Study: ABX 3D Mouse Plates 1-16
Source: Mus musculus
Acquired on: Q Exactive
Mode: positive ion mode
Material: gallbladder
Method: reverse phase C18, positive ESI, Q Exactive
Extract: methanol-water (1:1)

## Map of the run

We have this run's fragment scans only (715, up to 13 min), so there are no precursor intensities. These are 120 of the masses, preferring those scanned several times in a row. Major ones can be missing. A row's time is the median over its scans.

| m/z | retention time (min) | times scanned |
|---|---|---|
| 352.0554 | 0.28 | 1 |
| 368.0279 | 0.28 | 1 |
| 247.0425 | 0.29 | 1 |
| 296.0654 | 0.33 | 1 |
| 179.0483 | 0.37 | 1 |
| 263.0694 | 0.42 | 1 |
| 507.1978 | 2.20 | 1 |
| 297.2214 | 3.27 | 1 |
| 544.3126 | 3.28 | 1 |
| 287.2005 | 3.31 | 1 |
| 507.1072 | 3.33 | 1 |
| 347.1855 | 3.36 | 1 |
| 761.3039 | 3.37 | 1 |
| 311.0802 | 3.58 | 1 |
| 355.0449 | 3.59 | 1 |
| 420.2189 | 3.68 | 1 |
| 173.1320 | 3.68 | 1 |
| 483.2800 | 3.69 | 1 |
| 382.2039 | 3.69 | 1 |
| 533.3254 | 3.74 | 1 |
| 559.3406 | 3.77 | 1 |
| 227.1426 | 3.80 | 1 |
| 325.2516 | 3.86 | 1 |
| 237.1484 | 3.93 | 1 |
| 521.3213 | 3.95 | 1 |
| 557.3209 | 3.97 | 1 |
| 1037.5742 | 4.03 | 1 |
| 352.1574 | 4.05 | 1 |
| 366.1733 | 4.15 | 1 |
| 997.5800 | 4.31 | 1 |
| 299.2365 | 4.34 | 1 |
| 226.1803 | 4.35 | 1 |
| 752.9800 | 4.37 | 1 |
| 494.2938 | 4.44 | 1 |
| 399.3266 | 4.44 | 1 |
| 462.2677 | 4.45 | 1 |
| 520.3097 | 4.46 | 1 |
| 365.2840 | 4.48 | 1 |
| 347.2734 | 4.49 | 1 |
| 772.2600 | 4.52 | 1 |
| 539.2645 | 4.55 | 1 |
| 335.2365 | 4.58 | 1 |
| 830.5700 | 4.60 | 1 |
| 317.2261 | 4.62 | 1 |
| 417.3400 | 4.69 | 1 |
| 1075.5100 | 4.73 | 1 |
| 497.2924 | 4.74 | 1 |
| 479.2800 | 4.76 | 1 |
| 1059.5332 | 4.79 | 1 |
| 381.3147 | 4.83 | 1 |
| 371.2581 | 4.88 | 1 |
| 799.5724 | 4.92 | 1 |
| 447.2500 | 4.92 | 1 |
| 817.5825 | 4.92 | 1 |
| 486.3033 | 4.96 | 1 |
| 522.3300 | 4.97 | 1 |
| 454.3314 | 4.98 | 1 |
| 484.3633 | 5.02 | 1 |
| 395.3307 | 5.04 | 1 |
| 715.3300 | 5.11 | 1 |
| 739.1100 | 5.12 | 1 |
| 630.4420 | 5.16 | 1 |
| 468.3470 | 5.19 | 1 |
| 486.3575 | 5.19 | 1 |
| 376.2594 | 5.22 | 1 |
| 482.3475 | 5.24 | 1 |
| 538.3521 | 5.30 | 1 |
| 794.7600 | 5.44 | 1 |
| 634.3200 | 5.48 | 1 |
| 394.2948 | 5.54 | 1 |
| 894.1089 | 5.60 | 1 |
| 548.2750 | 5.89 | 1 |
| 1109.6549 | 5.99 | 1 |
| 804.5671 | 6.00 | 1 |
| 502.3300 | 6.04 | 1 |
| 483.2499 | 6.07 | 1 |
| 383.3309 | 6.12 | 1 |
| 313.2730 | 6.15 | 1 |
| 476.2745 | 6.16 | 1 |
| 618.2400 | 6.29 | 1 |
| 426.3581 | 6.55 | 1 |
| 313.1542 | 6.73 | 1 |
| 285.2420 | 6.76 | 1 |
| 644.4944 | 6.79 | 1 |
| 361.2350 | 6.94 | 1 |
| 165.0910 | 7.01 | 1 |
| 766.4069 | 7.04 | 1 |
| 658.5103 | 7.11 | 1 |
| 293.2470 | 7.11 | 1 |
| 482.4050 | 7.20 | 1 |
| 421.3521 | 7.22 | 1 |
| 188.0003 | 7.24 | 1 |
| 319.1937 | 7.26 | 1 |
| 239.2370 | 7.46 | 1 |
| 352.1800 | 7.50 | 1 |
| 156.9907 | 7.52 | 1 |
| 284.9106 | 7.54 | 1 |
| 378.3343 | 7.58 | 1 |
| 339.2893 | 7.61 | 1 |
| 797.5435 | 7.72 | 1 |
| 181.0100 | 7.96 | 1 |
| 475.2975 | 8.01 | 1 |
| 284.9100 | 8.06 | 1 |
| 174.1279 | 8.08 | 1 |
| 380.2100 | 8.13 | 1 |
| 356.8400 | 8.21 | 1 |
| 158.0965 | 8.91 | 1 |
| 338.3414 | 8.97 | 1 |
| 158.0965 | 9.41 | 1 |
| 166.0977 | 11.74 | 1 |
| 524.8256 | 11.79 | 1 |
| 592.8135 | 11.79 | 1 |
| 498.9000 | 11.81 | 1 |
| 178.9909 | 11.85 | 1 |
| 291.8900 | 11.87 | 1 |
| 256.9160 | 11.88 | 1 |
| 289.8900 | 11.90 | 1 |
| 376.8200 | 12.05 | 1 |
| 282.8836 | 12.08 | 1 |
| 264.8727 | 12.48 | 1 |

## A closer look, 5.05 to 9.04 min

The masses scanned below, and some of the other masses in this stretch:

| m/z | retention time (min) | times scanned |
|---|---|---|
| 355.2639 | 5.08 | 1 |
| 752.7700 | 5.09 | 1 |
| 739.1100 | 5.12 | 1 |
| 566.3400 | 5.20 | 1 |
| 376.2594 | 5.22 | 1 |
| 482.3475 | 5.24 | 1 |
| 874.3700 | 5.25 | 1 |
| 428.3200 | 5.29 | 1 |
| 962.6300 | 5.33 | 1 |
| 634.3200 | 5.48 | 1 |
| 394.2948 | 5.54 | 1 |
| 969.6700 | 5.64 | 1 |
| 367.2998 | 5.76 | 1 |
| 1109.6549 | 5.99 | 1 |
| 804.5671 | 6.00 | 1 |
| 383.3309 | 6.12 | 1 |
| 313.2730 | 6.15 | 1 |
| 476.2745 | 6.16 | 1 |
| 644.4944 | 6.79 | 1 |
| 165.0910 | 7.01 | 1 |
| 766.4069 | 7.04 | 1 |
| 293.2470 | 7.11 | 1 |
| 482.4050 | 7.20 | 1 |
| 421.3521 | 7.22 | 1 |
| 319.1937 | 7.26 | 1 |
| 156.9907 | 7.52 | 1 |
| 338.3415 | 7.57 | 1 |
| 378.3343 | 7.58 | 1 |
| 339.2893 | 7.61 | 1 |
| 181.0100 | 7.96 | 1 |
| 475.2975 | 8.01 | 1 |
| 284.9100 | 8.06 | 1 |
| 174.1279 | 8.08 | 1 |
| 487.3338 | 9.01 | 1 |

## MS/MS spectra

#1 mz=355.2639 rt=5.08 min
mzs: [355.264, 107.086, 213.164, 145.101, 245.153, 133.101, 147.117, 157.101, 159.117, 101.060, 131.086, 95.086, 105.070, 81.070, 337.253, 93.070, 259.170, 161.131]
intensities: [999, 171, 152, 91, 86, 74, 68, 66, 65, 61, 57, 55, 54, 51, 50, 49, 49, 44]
Ion C24H35O2+, likely [M+H-2H2O]+ of C24H38O4; structure open. Likely class: Steroids and steroid derivatives.
Annotated peaks: 81.070 C6H9+ | 93.070 C7H9+ | 95.086 C7H11+ | 101.060 C5H9O2+ | 105.070 C8H9+ | 107.086 C8H11+ | 131.086 C10H11+ | 133.101 C10H13+ | 145.101 C11H13+ | 147.117 C11H15+ | 157.101 C12H13+ (C12H22O2 lost) | 159.117 C12H15+ (C12H20O2 lost) | 213.164 C16H21+ (C8H14O2 lost) | 245.153 C16H21O2+ (C8H14 lost) | 259.170 C17H23O2+ (C7H12 lost) | 337.253 C24H33O+ (H2O lost) | 355.264 precursor

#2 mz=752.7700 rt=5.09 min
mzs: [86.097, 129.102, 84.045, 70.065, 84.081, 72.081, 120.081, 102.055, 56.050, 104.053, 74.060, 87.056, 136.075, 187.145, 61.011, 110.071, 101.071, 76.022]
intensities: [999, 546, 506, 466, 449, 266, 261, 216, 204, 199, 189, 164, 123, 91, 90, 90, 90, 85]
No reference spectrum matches. Formula: undetermined. Small ions: 129.102 C6H13N2O+, 120.081 C8H10N+, 110.071 C5H8N3+, 102.055 C4H8NO2+, 101.071 C4H9N2O+, 87.056 C3H7N2O+, 86.097 C5H12N+, 84.081 C5H10N+, 84.045 C4H6NO+, 74.060 C3H8NO+, 72.081 C4H10N+, 70.065 C4H8N+, 56.050 C3H6N+.

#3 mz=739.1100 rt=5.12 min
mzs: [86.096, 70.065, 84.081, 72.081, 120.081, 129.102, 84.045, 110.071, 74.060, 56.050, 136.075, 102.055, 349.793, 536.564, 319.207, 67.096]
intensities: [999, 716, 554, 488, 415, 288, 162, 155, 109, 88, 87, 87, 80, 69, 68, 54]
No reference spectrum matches. Formula candidates: C21H33N4O21P2+, score 0.36. Small ions: 129.102 C6H13N2O+, 120.081 C8H10N+, 110.071 C5H8N3+, 102.055 C4H8NO2+, 86.096 C5H12N+, 84.081 C5H10N+, 84.045 C4H6NO+, 74.060 C3H8NO+, 72.081 C4H10N+, 70.065 C4H8N+, 56.050 C3H6N+.

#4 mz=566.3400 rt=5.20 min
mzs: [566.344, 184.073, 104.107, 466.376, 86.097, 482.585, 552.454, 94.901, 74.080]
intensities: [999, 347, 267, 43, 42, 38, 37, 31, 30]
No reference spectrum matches. Formula: undetermined. Small ions: 104.107 C5H14NO+, 86.097 C5H12N+.

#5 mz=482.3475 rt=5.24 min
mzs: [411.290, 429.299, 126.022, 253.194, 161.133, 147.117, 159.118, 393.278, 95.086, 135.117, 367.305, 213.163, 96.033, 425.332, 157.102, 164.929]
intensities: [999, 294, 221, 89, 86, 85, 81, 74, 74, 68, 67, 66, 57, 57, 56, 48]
Ion C27H48NO6+, likely [M+NH4]+ of C27H44O6; structure open. Likely class: Steroids and steroid derivatives.
Annotated peaks: 95.086 C7H11+ | 135.117 C10H15+ | 147.117 C11H15+ | 157.102 C12H13+ | 159.118 C12H15+ | 161.133 C12H17+ | 253.194 C19H25+ | 393.278 C27H37O2+ | 411.290 C27H39O3+ | 429.299 C27H41O4+ (2 H2O + NH3 lost)

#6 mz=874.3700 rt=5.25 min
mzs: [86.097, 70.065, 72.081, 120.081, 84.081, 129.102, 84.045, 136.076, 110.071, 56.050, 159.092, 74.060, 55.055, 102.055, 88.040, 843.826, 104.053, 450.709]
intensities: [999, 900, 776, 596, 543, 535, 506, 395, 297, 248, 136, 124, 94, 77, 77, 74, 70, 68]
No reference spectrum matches. Formula: undetermined. Small ions: 159.092 C10H11N2+, 136.076 C8H10NO+, 129.102 C6H13N2O+, 120.081 C8H10N+, 110.071 C5H8N3+, 102.055 C4H8NO2+, 88.040 C3H6NO2+, 86.097 C5H12N+, 84.081 C5H10N+, 84.045 C4H6NO+, 74.060 C3H8NO+, 72.081 C4H10N+, 70.065 C4H8N+, 56.050 C3H6N+, 55.055 C4H7+.

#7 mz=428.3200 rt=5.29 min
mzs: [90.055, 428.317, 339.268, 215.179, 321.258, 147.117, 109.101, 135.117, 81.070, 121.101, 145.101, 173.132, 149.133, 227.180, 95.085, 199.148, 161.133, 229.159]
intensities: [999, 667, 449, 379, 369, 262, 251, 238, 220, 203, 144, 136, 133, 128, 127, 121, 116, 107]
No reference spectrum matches. Formula candidates: C24H46NO3S+, score 0.11. Small ions: 173.132 C13H17+, 149.133 C11H17+, 147.117 C11H15+, 145.101 C11H13+, 135.117 C10H15+, 121.101 C9H13+, 109.101 C8H13+, 95.085 C7H11+, 90.055 C3H8NO2+, 81.070 C6H9+.

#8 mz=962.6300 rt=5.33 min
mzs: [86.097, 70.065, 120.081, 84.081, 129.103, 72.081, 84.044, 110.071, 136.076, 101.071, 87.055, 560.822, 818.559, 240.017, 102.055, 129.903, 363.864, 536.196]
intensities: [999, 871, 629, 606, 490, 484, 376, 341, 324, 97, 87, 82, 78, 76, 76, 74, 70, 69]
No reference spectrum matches. Formula: undetermined. Small ions: 136.076 C8H10NO+, 129.103 C6H13N2O+, 120.081 C8H10N+, 110.071 C5H8N3+, 102.055 C4H8NO2+, 101.071 C4H9N2O+, 87.055 C3H7N2O+, 86.097 C5H12N+, 84.081 C5H10N+, 84.044 C4H6NO+, 72.081 C4H10N+, 70.065 C4H8N+.

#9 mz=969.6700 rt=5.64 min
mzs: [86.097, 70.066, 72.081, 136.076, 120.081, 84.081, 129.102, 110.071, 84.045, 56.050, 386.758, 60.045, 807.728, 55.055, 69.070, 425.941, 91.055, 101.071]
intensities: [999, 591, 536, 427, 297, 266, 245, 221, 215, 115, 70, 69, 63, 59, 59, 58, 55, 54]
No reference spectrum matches. Formula: undetermined. Small ions: 136.076 C8H10NO+, 129.102 C6H13N2O+, 120.081 C8H10N+, 110.071 C5H8N3+, 101.071 C4H9N2O+, 91.055 C7H7+, 86.097 C5H12N+, 84.081 C5H10N+, 84.045 C4H6NO+, 72.081 C4H10N+, 70.066 C4H8N+, 69.070 C5H9+, 60.045 C2H6NO+, 56.050 C3H6N+, 55.055 C4H7+.

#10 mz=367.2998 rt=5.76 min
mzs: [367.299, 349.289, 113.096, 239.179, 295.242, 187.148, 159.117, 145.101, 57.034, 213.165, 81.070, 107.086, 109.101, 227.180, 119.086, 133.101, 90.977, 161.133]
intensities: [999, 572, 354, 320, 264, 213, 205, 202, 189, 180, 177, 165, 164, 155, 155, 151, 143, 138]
Ion formula C26H39O+; adduct and structure open.
Annotated peaks: 57.034 C3H5O+ | 81.070 C6H9+ | 107.086 C8H11+ | 109.101 C8H13+ | 113.096 C7H13O+ | 119.086 C9H11+ | 133.101 C10H13+ | 145.101 C11H13+ | 159.117 C12H15+ | 161.133 C12H17+ | 187.148 C14H19+ (C12H20O lost) | 213.165 C16H21+ (C10H18O lost) | 227.180 C17H23+ (C9H16O lost) | 239.179 C18H23+ (C8H16O lost) | 295.242 C22H31+ (C4H8O lost) | 349.289 C26H37+ (H2O lost) | 367.299 precursor
Candidates for C26H42O3 [M+H-2H2O]+, with the chance of each: CCC(=O)CCC(C)C1CCC2C3C=CC4CC(O)CCC4(C)C3CC(O)C12C (in silico) (10%) | something else (90%)

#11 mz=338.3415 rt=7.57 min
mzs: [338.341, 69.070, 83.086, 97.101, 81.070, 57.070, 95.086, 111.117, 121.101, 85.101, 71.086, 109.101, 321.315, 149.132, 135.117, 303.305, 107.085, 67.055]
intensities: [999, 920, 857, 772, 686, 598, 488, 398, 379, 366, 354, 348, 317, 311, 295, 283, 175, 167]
Lipid FA 22:1 amide (C22H43NO, [M+H]+), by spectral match. The chain is known only by its carbons and double bonds. Class: fatty acid amide.
Annotated peaks: 57.070 C4H9+ | 67.055 C5H7+ | 69.070 C5H9+ | 71.086 C5H11+ | 81.070 C6H9+ | 83.086 C6H11+ | 85.101 C6H13+ | 95.086 C7H11+ | 97.101 C7H13+ | 107.085 C8H11+ | 109.101 C8H13+ | 111.117 C8H15+ | 121.101 C9H13+ | 135.117 C10H15+ | 149.132 C11H17+ | 303.305 C22H39+ (H2O + NH3 lost) | 321.315 C22H41O+ (NH3 lost) | 338.341 precursor

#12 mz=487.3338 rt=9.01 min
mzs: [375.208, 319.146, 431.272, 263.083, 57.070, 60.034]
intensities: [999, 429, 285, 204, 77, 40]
Ion C30H48O3P+, likely [M+H]+ of C30H47O3P; structure open. Likely class: Benzene and substituted derivatives.
Annotated peaks: 57.070 C4H9+ | 263.083 C14H16O3P+ | 319.146 C18H24O3P+ (C12H24 lost) | 375.208 C22H32O3P+ (C8H16 lost) | 431.272 C26H40O3P+ (C4H8 lost)
Candidates for C30H47O3P [M+H]+, with the chance of each: CCP(=O)(Oc1ccc(C(C)(C)C)cc1C(C)(C)C)Oc1ccc(C(C)(C)C)cc1C(C)(C)C (in silico) (8%) | bis(2,4-ditert-butyl-6-methylphenyl) hydrogen phosphite, Cc1cc(C(C)(C)C)cc(C(C)(C)C)c1OP(O)Oc1c(C)cc(C(C)(C)C)cc1C(C)(C)C (6%) | bis(2,4-ditert-butylphenyl) ethyl phosphite, CCOP(Oc1ccc(C(C)(C)C)cc1C(C)(C)C)Oc1ccc(C(C)(C)C)cc1C(C)(C)C (4%) | bis(2,6-ditert-butyl-4-methylphenyl) hydrogen phosphite, Cc1cc(C(C)(C)C)c(OP(O)Oc2c(C(C)(C)C)cc(C)cc2C(C)(C)C)c(C(C)(C)C)c1 (4%) | something else (78%)

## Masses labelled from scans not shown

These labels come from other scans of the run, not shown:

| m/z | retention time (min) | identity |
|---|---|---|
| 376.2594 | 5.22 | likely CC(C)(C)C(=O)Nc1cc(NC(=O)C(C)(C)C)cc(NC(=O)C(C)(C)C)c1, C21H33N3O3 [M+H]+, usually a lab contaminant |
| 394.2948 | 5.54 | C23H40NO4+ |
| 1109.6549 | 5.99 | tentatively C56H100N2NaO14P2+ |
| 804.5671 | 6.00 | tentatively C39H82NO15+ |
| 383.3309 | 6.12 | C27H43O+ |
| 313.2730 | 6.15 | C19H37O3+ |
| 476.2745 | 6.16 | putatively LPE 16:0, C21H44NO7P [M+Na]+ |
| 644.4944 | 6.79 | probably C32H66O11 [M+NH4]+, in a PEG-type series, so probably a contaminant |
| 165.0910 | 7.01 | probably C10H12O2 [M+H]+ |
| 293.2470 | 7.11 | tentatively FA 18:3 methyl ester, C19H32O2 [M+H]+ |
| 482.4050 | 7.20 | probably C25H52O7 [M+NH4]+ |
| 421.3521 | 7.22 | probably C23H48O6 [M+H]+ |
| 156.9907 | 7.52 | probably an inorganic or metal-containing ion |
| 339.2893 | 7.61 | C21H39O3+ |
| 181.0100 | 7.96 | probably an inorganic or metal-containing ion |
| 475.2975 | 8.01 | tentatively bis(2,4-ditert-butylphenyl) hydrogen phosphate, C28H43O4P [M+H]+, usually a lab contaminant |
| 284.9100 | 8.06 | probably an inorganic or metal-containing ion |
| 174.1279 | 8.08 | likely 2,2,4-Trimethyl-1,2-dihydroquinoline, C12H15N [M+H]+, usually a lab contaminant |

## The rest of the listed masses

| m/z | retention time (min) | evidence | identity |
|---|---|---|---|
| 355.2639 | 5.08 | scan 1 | probably C24H38O4 [M+H-2H2O]+ |
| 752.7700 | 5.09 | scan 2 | unknown |
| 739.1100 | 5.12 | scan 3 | unknown |
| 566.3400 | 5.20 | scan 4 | unknown |
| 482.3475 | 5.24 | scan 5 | probably C27H44O6 [M+NH4]+ |
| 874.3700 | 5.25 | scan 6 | unknown |
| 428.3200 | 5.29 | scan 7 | unknown |
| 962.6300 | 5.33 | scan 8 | unknown |
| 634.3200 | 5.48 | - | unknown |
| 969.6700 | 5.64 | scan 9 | unknown |
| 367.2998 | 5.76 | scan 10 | C26H39O+ |
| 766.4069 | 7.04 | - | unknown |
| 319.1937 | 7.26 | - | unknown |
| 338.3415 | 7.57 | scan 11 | putatively FA 22:1 amide, C22H43NO [M+H]+, usually a lab contaminant |
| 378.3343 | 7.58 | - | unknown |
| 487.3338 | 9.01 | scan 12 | probably C30H47O3P [M+H]+ |